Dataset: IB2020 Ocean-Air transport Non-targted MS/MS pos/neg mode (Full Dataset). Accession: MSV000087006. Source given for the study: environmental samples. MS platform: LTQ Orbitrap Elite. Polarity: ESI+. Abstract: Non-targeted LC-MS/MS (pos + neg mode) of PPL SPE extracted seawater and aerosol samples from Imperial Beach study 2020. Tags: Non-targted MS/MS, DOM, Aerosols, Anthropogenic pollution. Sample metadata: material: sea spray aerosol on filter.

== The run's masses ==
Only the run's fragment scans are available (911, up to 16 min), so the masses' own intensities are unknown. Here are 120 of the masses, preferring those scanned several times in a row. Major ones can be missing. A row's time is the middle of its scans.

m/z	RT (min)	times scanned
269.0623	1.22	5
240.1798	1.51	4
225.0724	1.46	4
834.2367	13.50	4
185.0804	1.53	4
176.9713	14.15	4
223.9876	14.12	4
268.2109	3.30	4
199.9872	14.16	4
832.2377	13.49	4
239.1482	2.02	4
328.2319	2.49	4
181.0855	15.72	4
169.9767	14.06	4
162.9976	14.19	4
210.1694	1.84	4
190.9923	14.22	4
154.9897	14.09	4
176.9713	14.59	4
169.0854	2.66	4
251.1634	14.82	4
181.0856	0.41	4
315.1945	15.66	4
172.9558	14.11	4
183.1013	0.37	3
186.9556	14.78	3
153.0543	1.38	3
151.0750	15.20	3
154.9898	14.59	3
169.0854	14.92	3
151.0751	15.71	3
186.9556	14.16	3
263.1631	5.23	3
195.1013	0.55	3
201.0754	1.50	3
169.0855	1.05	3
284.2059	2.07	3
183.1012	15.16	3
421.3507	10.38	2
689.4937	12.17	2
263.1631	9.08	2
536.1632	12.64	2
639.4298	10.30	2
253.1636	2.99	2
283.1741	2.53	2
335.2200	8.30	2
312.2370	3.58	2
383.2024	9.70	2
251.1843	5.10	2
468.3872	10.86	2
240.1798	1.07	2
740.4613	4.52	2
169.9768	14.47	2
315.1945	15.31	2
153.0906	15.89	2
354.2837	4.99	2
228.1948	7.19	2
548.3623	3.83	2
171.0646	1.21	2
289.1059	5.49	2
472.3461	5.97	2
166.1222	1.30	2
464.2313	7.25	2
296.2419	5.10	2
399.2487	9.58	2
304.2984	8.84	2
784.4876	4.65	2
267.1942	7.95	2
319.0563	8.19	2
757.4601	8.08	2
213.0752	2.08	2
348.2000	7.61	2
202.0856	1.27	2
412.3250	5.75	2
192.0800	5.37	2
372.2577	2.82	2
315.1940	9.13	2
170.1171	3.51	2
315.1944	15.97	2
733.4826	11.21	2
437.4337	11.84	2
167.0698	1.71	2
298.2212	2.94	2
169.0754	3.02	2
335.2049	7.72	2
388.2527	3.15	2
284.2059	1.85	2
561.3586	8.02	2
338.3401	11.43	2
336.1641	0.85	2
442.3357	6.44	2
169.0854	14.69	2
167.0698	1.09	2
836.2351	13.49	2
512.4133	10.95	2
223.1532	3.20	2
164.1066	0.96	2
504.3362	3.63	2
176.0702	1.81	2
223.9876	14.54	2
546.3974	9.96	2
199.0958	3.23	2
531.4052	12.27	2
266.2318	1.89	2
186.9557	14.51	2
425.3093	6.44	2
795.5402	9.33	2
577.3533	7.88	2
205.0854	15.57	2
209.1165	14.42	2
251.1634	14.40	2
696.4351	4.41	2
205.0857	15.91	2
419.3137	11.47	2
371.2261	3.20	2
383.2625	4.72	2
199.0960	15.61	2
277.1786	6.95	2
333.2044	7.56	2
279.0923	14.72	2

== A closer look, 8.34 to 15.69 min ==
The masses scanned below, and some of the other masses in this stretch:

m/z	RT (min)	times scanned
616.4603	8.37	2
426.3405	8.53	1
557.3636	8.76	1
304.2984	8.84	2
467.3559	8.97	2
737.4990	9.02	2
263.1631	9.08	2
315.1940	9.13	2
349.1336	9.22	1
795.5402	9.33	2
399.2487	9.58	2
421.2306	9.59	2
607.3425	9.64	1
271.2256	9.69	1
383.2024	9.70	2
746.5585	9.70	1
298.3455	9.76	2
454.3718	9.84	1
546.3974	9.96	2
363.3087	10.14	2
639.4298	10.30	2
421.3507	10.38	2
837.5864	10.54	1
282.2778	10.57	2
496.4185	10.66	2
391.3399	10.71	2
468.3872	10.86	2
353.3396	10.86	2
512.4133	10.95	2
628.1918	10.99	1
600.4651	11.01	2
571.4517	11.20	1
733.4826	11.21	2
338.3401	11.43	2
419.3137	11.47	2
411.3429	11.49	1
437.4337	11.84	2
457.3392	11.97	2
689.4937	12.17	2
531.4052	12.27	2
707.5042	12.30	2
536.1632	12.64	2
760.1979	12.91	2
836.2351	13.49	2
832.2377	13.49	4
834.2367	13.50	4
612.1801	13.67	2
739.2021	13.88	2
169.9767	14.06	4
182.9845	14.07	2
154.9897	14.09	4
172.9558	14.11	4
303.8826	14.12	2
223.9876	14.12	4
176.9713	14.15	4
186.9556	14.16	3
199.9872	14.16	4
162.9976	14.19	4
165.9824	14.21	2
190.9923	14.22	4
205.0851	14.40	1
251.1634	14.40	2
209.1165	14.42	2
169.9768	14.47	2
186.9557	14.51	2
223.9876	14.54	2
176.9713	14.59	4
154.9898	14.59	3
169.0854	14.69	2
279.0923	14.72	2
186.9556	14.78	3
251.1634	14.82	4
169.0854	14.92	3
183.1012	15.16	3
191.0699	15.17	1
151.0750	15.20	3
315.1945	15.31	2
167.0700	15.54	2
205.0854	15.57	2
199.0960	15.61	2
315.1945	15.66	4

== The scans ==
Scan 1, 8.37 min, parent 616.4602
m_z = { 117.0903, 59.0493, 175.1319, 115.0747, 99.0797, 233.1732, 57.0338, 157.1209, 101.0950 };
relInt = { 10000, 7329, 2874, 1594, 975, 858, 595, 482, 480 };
[M+NH4]+ of C30H62O11, probably PPG (10), CC(O)COC(C)COC(C)COC(C)COC(C)COC(C)COC(C)COC(C)COC(C)COC(C)CO. (p = 0.81). Class: Organooxygen compounds.
Structure candidates for C30H62O11 [M+NH4]+, most likely first: 0.81 PPG (10), CC(O)COC(C)COC(C)COC(C)COC(C)COC(C)COC(C)COC(C)COC(C)COC(C)CO; 0.06 CC(O)COC(C)COC(C)COC(C)COC(C)COCC(C)OCC(C)OCC(C)OCC(C)OCC(C)O; 0.13 not listed
Peak formulas, by exact mass: 57.0338 = C3H5O+; 59.0493 = C3H7O+; 99.0797 = C6H11O+; 101.0950 = C6H13O+; 115.0747 = C6H11O2+; 117.0903 = C6H13O2+; 157.1209 = C9H17O2+; 175.1319 = C9H19O3+; 233.1732 = C12H25O4+

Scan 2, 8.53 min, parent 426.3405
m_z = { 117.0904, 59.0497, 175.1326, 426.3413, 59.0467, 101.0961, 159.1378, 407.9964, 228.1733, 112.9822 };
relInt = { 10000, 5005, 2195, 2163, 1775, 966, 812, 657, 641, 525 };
Ion C21H48NO7+, likely [M+NH4]+ of C21H44O7; structure open. (p = 0.91). Class: Organooxygen compounds. This scan alone may not settle the call.
Structure candidates for C21H44O7 [M+NH4]+, most likely first: 0.09 CC(O)COC(C)COC(C)COC(C)COC(C)COC(C)COC(C)C (in silico); 0.04 CC(C)OC(C)COC(C)COC(C)COC(C)COC(C)COC(C)CO; 0.87 not listed
Peak formulas, by exact mass: 59.0497 = C3H7O+; 101.0961 = C6H13O+; 117.0904 = C6H13O2+; 159.1378 = C9H19O2+; 175.1326 = C9H19O3+; 228.1733 = C16H22N+; 426.3413 = C21H48NO7+ (precursor)

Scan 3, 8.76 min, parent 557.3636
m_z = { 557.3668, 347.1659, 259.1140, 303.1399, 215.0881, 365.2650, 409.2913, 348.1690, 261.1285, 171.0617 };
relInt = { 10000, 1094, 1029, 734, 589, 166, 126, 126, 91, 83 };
No formula scored well. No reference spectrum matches.

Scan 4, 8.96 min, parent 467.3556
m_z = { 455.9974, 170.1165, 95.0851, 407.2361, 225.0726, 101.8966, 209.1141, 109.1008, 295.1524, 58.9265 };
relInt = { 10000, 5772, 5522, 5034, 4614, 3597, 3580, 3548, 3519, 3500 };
Best ion formula, uncertain: C24H51O8+. This scan alone may not settle the call.

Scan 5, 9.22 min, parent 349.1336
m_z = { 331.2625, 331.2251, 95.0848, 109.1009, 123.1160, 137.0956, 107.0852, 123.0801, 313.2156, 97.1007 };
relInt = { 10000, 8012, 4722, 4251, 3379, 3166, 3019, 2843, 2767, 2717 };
Fragments with one fitting formula: 137.0956 C9H13O+, 123.1160 C9H15+, 123.0801 C8H11O+, 109.1009 C8H13+, 107.0852 C8H11+, 97.1007 C7H13+, 95.0848 C7H11+. No formula scored well. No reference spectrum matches.

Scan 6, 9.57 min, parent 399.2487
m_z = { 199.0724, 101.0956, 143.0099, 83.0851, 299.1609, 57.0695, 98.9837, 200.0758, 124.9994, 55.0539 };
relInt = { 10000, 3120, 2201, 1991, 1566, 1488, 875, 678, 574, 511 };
Neutral formula C18H39O7P ([M+H]+); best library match Tri(butoxyethyl)phosphate, SMILES CCCCOCCOP(=O)(OCCOCCCC)OCCOCCCC. Belongs to Organic acids and derivatives / Organic phosphoric acids and derivatives.
Peak formulas, by exact mass: 57.0695 = C4H9+; 83.0851 = C6H11+; 98.9837 = H4O4P+; 101.0956 = C6H13O+; 124.9994 = C2H6O4P+; 143.0099 = C2H8O5P+; 199.0724 = C6H16O5P+; 299.1609 = C12H28O6P+

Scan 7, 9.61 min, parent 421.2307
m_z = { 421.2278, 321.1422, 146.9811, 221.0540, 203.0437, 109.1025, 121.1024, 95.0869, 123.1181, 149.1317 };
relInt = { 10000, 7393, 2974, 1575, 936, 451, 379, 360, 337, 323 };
Appears at about the same time as scan 6, and the two masses fit one molecule, C18H39O7P, as [M+H]+ there and [M+Na]+ here. From this scan alone: Candidate ion formulas, none certain: C18H39NaO7P+, score 0.58. Top candidate: [M+Na]+ of C18H39O7P. Under C18H39NaO7P+: fragment formulas: 321.1422 C12H27NaO6P+, 221.0540 C6H15NaO5P+, 203.0437 C6H13NaO4P+, 149.1317 C11H17+, 146.9811 C2H5NaO4P+. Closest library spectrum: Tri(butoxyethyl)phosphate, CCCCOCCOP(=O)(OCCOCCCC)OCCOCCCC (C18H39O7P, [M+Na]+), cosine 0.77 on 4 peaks; too weak to name it.

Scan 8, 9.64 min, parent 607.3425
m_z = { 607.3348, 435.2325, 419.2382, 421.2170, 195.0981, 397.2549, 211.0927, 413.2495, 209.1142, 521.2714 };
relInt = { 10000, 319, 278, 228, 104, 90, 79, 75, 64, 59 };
Candidate ion formulas, none certain: C31H52NaO10+, score 0.54. Top candidate: [M+Na]+ of C31H52O10. Under C31H52NaO10+: fragment formulas: 435.2325 C22H36NaO7+, 421.2170 C21H34NaO7+, 419.2382 C22H36NaO6+, 413.2495 C20H38NaO7+, 397.2549 C20H38NaO6+, 211.0927 C9H16NaO4+, 209.1142 C10H18NaO3+, 195.0981 C9H16NaO3+. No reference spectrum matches.

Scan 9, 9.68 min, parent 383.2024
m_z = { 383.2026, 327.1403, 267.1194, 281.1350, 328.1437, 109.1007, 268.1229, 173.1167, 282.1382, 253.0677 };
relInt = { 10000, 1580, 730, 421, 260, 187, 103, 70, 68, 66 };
[M+Na]+ of C18H32O7, probably Tributyl citrate, CCCCOC(=O)CC(O)(CC(=O)OCCCC)C(=O)OCCCC. (p = 0.86). Class: Carboxylic acids and derivatives.
Structure candidates for C18H32O7 [M+Na]+, most likely first: 0.86 Tributyl citrate, CCCCOC(=O)CC(O)(CC(=O)OCCCC)C(=O)OCCCC; 0.06 tris(2-methylpropyl) 2-hydroxypropane-1,2,3-tricarboxylate, CC(C)COC(=O)CC(O)(CC(=O)OCC(C)C)C(=O)OCC(C)C; 0.08 not listed
Peak formulas, by exact mass: 109.1007 = C8H13+; 173.1167 = C9H17O3+; 253.0677 = C10H14NaO6+; 267.1194 = C12H20NaO5+; 281.1350 = C13H22NaO5+; 327.1403 = C14H24NaO7+ loss of C4H8; 383.2026 = C18H32NaO7+ (precursor)

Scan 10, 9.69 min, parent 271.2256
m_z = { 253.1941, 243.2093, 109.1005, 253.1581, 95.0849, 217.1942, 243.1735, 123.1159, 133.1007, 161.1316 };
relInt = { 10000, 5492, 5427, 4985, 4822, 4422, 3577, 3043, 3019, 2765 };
Best ion formula, uncertain: C16H31O3+.

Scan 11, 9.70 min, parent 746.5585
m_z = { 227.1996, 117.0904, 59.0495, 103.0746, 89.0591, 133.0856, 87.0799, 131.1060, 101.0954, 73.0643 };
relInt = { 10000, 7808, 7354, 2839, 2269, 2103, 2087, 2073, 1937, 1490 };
Best ion formula, uncertain: C37H80NO13+. The call may need more than this one scan. (p = 0.69).
Structure candidates for C37H76O13 [M+NH4]+, most likely first: 0.20 CCCCCCCCCCCCCOCCOCCOCCOCCOCCOCCOCCOCCOCCOCCOCCOCCO; 0.80 not listed
Peak formulas, by exact mass: 59.0495 = C3H7O+; 73.0643 = C4H9O+; 87.0799 = C5H11O+; 89.0591 = C4H9O2+; 101.0954 = C6H13O+; 103.0746 = C5H11O2+; 117.0904 = C6H13O2+; 131.1060 = C7H15O2+; 133.0856 = C6H13O3+; 227.1996 = C14H27O2+

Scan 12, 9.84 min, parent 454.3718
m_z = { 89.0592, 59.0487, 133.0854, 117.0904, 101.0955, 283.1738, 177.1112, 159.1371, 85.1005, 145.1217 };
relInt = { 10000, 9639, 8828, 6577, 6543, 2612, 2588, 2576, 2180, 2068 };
Ion C23H52NO7+, likely [M+NH4]+ of C23H48O7; structure open. (p = 0.75).
Structure candidates for C23H48O7 [M+NH4]+, most likely first: 0.33 CCCCCCCCCCCOCCOCCOCCOCCOCCOCCO; 0.06 CCCCCCC(CCCC)OCCOCCOCCOCCOCCOCCO; 0.04 CCCCCCOCCOCCOCCOCCOCCOCCOCCCCC; 0.57 not listed
Peak formulas, by exact mass: 59.0487 = C3H7O+; 85.1005 = C6H13+; 89.0592 = C4H9O2+; 101.0955 = C6H13O+; 117.0904 = C6H13O2+; 133.0854 = C6H13O3+; 145.1217 = C8H17O2+; 159.1371 = C9H19O2+; 177.1112 = C8H17O4+; 283.1738 = C12H27O7+

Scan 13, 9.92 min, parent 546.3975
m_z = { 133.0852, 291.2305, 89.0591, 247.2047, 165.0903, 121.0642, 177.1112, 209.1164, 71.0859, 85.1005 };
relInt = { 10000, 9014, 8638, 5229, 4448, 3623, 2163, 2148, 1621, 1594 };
[M+NH4]+ of C29H52O8; a weak lead is CCCCCCCCCc1ccc(OCCOCCOCCOCCOCCOCCOCCO)cc1 or something close to it. (p = 0.52). Class: Benzene and substituted derivatives.
Structure candidates for C29H52O8 [M+NH4]+, most likely first: 0.22 CCCCCCCCCc1ccc(OCCOCCOCCOCCOCCOCCOCCO)cc1; 0.18 CCCCCCC(C)(C)c1ccc(OCCOCCOCCOCCOCCOCCOCCO)cc1; 0.60 not listed
Peak formulas, by exact mass: 71.0859 = C5H11+; 85.1005 = C6H13+; 121.0642 = C8H9O+; 165.0903 = C10H13O2+; 209.1164 = C12H17O3+; 247.2047 = C17H27O+; 291.2305 = C19H31O2+

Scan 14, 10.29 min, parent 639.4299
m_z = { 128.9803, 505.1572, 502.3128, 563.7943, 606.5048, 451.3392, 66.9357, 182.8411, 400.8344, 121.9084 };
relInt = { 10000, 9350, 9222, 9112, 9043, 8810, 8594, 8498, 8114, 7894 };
The ion is C33H59N4O8+. This scan alone may not settle the call.

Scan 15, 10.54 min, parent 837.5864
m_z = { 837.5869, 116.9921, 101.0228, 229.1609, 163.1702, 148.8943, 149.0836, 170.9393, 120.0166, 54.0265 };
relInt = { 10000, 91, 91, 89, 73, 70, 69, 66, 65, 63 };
Best ion formula, uncertain: C42H86NaO14+. Another ion of the same compound would help confirm this.

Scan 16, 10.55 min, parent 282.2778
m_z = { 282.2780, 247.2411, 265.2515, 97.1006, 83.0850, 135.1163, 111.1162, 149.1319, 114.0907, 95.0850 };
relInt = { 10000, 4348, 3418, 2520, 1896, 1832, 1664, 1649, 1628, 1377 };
A weak lead: FA 18:1 amide, C18H35NO, [M+H]+. (p = 0.51).
Peak formulas, by exact mass: 83.0850 = C6H11+; 95.0850 = C7H11+; 97.1006 = C7H13+; 111.1162 = C8H15+; 114.0907 = C6H12NO+; 135.1163 = C10H15+; 149.1319 = C11H17+; 247.2411 = C18H31+ loss of H2O + NH3; 265.2515 = C18H33O+ loss of NH3; 282.2780 = C18H36NO+ (precursor)

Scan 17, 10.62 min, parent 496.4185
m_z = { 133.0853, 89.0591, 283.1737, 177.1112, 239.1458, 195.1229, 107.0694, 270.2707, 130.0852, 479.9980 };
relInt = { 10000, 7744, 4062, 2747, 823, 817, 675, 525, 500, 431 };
Ion C26H58NO7+, likely [M+NH4]+ of C26H54O7; structure open. (p = 0.90).
Peak formulas, by exact mass: 107.0694 = C4H11O3+; 283.1737 = C12H27O7+

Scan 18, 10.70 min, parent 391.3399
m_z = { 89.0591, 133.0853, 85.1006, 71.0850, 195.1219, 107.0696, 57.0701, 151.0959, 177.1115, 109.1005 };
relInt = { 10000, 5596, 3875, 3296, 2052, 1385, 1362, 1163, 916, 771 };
[M+H]+ of C22H46O5; a weak lead is 2-[2-[2-(2-tetradecoxyethoxy)ethoxy]ethoxy]ethanol, CCCCCCCCCCCCCCOCCOCCOCCOCCO or something close to it. (p = 0.62). Class: Organooxygen compounds.
Peak formulas, by exact mass: 57.0701 = C4H9+; 71.0850 = C5H11+; 85.1006 = C6H13+; 107.0696 = C4H11O3+; 109.1005 = C8H13+; 151.0959 = C6H15O4+; 195.1219 = C8H19O5+

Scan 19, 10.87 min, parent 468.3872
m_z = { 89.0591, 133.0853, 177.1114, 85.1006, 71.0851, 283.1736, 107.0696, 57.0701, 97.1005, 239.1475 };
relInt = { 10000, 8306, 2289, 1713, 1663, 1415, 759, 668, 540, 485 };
Ion C24H54NO7+, likely [M+NH4]+ of C24H50O7; structure open. (p = 0.81). Class: Organooxygen compounds.
Structure candidates for C24H50O7 [M+NH4]+, most likely first: 0.38 Hexaethylene glycol monododecyl ether, CCCCCCCCCCCCOCCOCCOCCOCCOCCOCCO; 0.05 CCCCCCCCCCC(C)OCCOCCOCCOCCOCCOCCO (in silico); 0.57 not listed
Peak formulas, by exact mass: 57.0701 = C4H9+; 71.0851 = C5H11+; 85.1006 = C6H13+; 97.1005 = C7H13+; 107.0696 = C4H11O3+; 239.1475 = C10H23O6+; 283.1736 = C12H27O7+

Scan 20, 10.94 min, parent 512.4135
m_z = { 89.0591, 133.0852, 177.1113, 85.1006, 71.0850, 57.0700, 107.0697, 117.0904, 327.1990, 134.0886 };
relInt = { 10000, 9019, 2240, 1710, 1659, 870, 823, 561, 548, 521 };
[M+NH4]+ of C26H54O8; a weak lead is Dodecylheptaglycol, CCCCCCCCCCCCOCCOCCOCCOCCOCCOCCOCCO or something close to it. (p = 0.69). Class: Organooxygen compounds.
Peak formulas, by exact mass: 57.0700 = C4H9+; 71.0850 = C5H11+; 85.1006 = C6H13+; 89.0591 = C4H9O2+; 107.0697 = C4H11O3+; 117.0904 = C6H13O2+; 133.0852 = C6H13O3+; 177.1113 = C8H17O4+; 327.1990 = C14H31O8+

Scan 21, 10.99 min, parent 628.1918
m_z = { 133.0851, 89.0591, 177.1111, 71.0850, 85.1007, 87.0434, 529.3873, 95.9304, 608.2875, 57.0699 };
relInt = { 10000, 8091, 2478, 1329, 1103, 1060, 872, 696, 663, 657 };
Fragments with one fitting formula: 133.0851 C6H13O3+, 89.0591 C4H9O2+, 87.0434 C4H7O2+, 85.1007 C6H13+, 71.0850 C5H11+, 57.0699 C4H9+. Possible markers: 133.0851 (polyethylene glycol unit), 89.0591 (polyethylene glycol unit). Candidate ion formulas, none certain: C36H31NNaO8+, score 0.10. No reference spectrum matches.

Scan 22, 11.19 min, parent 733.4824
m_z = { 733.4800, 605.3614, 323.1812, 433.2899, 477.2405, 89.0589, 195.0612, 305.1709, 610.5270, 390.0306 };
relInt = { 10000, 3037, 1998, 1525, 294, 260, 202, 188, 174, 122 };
Ion C40H70NaO10+, likely [M+Na]+ of C40H70O10; structure open. (p = 0.88).
Peak formulas, by exact mass: 195.0612 = C8H12NaO4+; 305.1709 = C16H26NaO4+; 323.1812 = C16H28NaO5+; 433.2899 = C24H42NaO5+; 605.3614 = C32H54NaO9+; 733.4800 = C40H70NaO10+ (precursor)

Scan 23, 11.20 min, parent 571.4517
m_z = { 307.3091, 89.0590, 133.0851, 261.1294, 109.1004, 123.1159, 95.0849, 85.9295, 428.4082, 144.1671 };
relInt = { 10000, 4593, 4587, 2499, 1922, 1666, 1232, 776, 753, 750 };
Fragments with one fitting formula: 133.0851 C6H13O3+, 123.1159 C9H15+, 109.1004 C8H13+, 95.0849 C7H11+, 89.0590 C4H9O2+. Possible markers: 133.0851 (polyethylene glycol unit), 89.0590 (polyethylene glycol unit). No formula scored well. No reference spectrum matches.

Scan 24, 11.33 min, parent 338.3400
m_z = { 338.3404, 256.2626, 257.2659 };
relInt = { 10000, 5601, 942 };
Likely N-cyclohexylhexadecanamide, CCCCCCCCCCCCCCCC(=O)NC1CCCCC1 or a close isomer (C22H43NO, [M+H]+). (p = 0.75). Class: Fatty Acyls.
Peak formulas, by exact mass: 256.2626 = C16H34NO+ loss of C6H10; 338.3404 = C22H44NO+ (precursor)

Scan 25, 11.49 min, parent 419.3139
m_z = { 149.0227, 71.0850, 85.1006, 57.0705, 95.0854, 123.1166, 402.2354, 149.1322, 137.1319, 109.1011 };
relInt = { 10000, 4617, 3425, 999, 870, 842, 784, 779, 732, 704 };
Likely Diisononyl phthalate, CC(C)CCCCCCOC(=O)c1ccccc1C(=O)OCCCCCCC(C)C or a close isomer (C26H42O4, [M+H]+). (p = 0.81).
Structure candidates for C26H42O4 [M+H]+, most likely first: 0.46 Diisononyl phthalate, CC(C)CCCCCCOC(=O)c1ccccc1C(=O)OCCCCCCC(C)C; 0.08 Maxacalcitol, C=C1C(=CC=C2CCCC3(C)C2CCC3C(C)OCCC(C)(C)O)CC(O)CC1O; 0.06 Bis(3,5,5-trimethylhexyl) phthalate, CC(CCOC(=O)c1ccccc1C(=O)OCCC(C)CC(C)(C)C)CC(C)(C)C; 0.06 Dinonyl phthalate, CCCCCCCCCOC(=O)c1ccccc1C(=O)OCCCCCCCCC; 0.04 2-(16-methylheptadecoxycarbonyl)benzoic acid, CC(C)CCCCCCCCCCCCCCCOC(=O)c1ccccc1C(=O)O; 0.30 not listed
Peak formulas, by exact mass: 57.0705 = C4H9+; 71.0850 = C5H11+; 85.1006 = C6H13+; 95.0854 = C7H11+; 109.1011 = C8H13+; 123.1166 = C9H15+; 137.1319 = C10H17+; 149.0227 = C8H5O3+; 149.1322 = C11H17+

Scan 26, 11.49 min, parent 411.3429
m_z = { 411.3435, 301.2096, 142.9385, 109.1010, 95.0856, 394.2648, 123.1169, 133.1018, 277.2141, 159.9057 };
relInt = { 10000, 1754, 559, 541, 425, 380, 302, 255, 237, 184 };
Fragments with one fitting formula: 109.1010 C8H13+, 95.0856 C7H11+. No formula scored well. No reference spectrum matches.

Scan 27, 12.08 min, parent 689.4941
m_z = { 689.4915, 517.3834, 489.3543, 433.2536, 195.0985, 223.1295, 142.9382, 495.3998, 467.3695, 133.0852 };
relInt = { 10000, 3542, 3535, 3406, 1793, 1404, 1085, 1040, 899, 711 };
Best ion formula, uncertain: C39H70NaO8+.
Peak formulas, by exact mass: 195.0985 = C9H16NaO3+; 223.1295 = C11H20NaO3+; 433.2536 = C23H38NaO6+; 495.3998 = C28H56NaO5+; 517.3834 = C30H54NaO5+; 689.4915 = C39H70NaO8+ (precursor)

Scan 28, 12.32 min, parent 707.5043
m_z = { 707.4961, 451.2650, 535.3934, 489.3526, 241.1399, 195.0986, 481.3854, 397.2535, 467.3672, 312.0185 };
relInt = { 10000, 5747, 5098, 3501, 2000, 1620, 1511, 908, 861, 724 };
Candidate ion formulas, none certain: C39H72NaO9+, score 0.23. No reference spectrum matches.

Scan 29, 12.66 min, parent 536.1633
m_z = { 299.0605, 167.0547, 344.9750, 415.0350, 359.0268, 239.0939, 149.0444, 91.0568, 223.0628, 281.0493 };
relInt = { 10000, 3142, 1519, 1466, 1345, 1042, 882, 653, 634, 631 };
Reads as siloxane background ion. (p = 0.95)

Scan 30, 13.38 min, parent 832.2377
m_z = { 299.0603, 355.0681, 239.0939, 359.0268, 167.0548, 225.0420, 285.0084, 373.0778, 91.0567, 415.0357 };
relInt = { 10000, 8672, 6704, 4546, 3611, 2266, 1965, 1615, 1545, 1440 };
Reads as siloxane background ion. (p = 0.95)

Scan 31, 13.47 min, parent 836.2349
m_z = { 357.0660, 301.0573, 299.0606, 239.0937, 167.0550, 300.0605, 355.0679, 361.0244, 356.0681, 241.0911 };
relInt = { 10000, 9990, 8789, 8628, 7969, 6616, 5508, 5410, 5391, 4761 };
No formula scored well. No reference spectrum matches.

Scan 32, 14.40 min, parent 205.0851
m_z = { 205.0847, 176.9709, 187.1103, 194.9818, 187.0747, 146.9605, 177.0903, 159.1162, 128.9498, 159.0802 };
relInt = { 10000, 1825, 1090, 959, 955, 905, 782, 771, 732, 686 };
The ion is C12H13O3+.

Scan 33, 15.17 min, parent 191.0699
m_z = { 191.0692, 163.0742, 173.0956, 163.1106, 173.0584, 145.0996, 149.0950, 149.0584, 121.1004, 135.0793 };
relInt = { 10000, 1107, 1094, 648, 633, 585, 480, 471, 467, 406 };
Best ion formula, uncertain: C11H11O3+.

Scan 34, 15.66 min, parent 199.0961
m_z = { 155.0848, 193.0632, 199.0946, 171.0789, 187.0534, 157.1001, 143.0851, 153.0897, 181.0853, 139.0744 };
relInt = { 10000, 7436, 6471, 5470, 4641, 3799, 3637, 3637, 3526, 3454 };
Best ion formula, uncertain: C10H15O4+. Another ion of the same compound would help confirm this.

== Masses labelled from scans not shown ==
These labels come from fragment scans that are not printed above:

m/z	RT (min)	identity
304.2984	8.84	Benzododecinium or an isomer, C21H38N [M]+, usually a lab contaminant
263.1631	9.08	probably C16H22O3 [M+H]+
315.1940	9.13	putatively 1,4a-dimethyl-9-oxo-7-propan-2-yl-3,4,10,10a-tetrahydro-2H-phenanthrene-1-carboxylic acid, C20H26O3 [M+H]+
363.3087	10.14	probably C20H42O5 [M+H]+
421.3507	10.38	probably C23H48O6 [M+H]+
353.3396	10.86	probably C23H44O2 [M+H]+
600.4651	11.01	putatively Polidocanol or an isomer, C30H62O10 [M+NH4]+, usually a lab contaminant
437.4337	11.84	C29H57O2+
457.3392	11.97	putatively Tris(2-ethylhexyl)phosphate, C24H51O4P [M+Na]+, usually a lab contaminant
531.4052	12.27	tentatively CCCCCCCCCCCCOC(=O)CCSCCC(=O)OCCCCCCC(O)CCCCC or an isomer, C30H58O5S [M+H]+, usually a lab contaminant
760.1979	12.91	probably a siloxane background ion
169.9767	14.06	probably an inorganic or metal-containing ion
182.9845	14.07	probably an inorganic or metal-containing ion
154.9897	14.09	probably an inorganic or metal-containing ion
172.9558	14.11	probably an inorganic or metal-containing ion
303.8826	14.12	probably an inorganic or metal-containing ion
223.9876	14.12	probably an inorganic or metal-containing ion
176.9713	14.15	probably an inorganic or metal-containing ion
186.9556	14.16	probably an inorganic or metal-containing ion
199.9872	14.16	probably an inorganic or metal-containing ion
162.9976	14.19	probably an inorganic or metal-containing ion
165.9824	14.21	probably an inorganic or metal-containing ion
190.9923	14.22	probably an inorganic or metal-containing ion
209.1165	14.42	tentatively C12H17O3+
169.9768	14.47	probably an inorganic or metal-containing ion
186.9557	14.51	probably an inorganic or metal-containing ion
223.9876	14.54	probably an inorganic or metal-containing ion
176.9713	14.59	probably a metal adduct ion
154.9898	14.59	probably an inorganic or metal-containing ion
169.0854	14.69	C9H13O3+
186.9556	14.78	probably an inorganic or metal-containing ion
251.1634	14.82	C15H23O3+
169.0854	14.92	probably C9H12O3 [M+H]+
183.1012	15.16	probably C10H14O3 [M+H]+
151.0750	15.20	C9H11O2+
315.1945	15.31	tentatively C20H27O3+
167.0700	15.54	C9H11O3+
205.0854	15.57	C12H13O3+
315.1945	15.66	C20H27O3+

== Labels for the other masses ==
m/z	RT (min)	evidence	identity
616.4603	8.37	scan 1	likely PPG (10), C30H62O11 [M+NH4]+, usually a lab contaminant
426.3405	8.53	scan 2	probably C21H44O7 [M+NH4]+
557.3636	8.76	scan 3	unknown
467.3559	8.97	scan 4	tentatively C24H51O8+
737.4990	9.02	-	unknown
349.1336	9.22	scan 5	unknown
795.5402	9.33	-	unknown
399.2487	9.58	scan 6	putatively Tri(butoxyethyl)phosphate, C18H39O7P [M+H]+, usually a lab contaminant
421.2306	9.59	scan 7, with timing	probably [M+Na]+ of the molecule that gives 399.2487 (putatively Tri(butoxyethyl)phosphate), usually a lab contaminant
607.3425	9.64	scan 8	unknown
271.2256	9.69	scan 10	tentatively C16H31O3+
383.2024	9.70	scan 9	likely Tributyl citrate, C18H32O7 [M+Na]+, usually a lab contaminant
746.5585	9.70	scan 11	tentatively C37H80NO13+
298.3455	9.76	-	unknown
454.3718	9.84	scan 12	probably C23H48O7 [M+NH4]+
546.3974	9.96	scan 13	tentatively CCCCCCCCCc1ccc(OCCOCCOCCOCCOCCOCCOCCO)cc1 or an isomer, C29H52O8 [M+NH4]+, usually a lab contaminant
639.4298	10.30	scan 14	probably C33H59N4O8+
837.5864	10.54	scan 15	tentatively C42H86NaO14+
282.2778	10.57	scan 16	tentatively FA 18:1 amide, C18H35NO [M+H]+, usually a lab contaminant
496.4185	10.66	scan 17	probably C26H54O7 [M+NH4]+
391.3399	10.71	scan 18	tentatively 2-[2-[2-(2-tetradecoxyethoxy)ethoxy]ethoxy]ethanol or an isomer, C22H46O5 [M+H]+, usually a lab contaminant
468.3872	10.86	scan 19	probably C24H50O7 [M+NH4]+
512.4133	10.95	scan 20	tentatively Dodecylheptaglycol or an isomer, C26H54O8 [M+NH4]+, usually a lab contaminant
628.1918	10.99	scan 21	unknown
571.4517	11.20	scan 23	unknown
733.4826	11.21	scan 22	probably C40H70O10 [M+Na]+
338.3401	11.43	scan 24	likely N-cyclohexylhexadecanamide or an isomer, C22H43NO [M+H]+, usually a lab contaminant
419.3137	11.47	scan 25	likely Diisononyl phthalate or an isomer, C26H42O4 [M+H]+, usually a lab contaminant
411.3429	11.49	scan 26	unknown
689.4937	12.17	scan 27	tentatively C39H70NaO8+
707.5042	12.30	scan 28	unknown
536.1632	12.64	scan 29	probably a siloxane background ion
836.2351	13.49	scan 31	unknown
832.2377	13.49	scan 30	probably a siloxane background ion
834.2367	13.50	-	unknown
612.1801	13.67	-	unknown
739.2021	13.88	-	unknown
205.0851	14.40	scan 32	probably C12H13O3+
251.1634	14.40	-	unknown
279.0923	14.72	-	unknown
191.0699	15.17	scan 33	tentatively C11H11O3+
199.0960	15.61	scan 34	tentatively C10H15O4+

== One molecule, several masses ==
- At 9.58 min, 2 masses probably come from one molecule, putatively Tri(butoxyethyl)phosphate (C18H39O7P), usually a lab contaminant: 399.2487 [M+H]+ and 421.2306 [M+Na]+.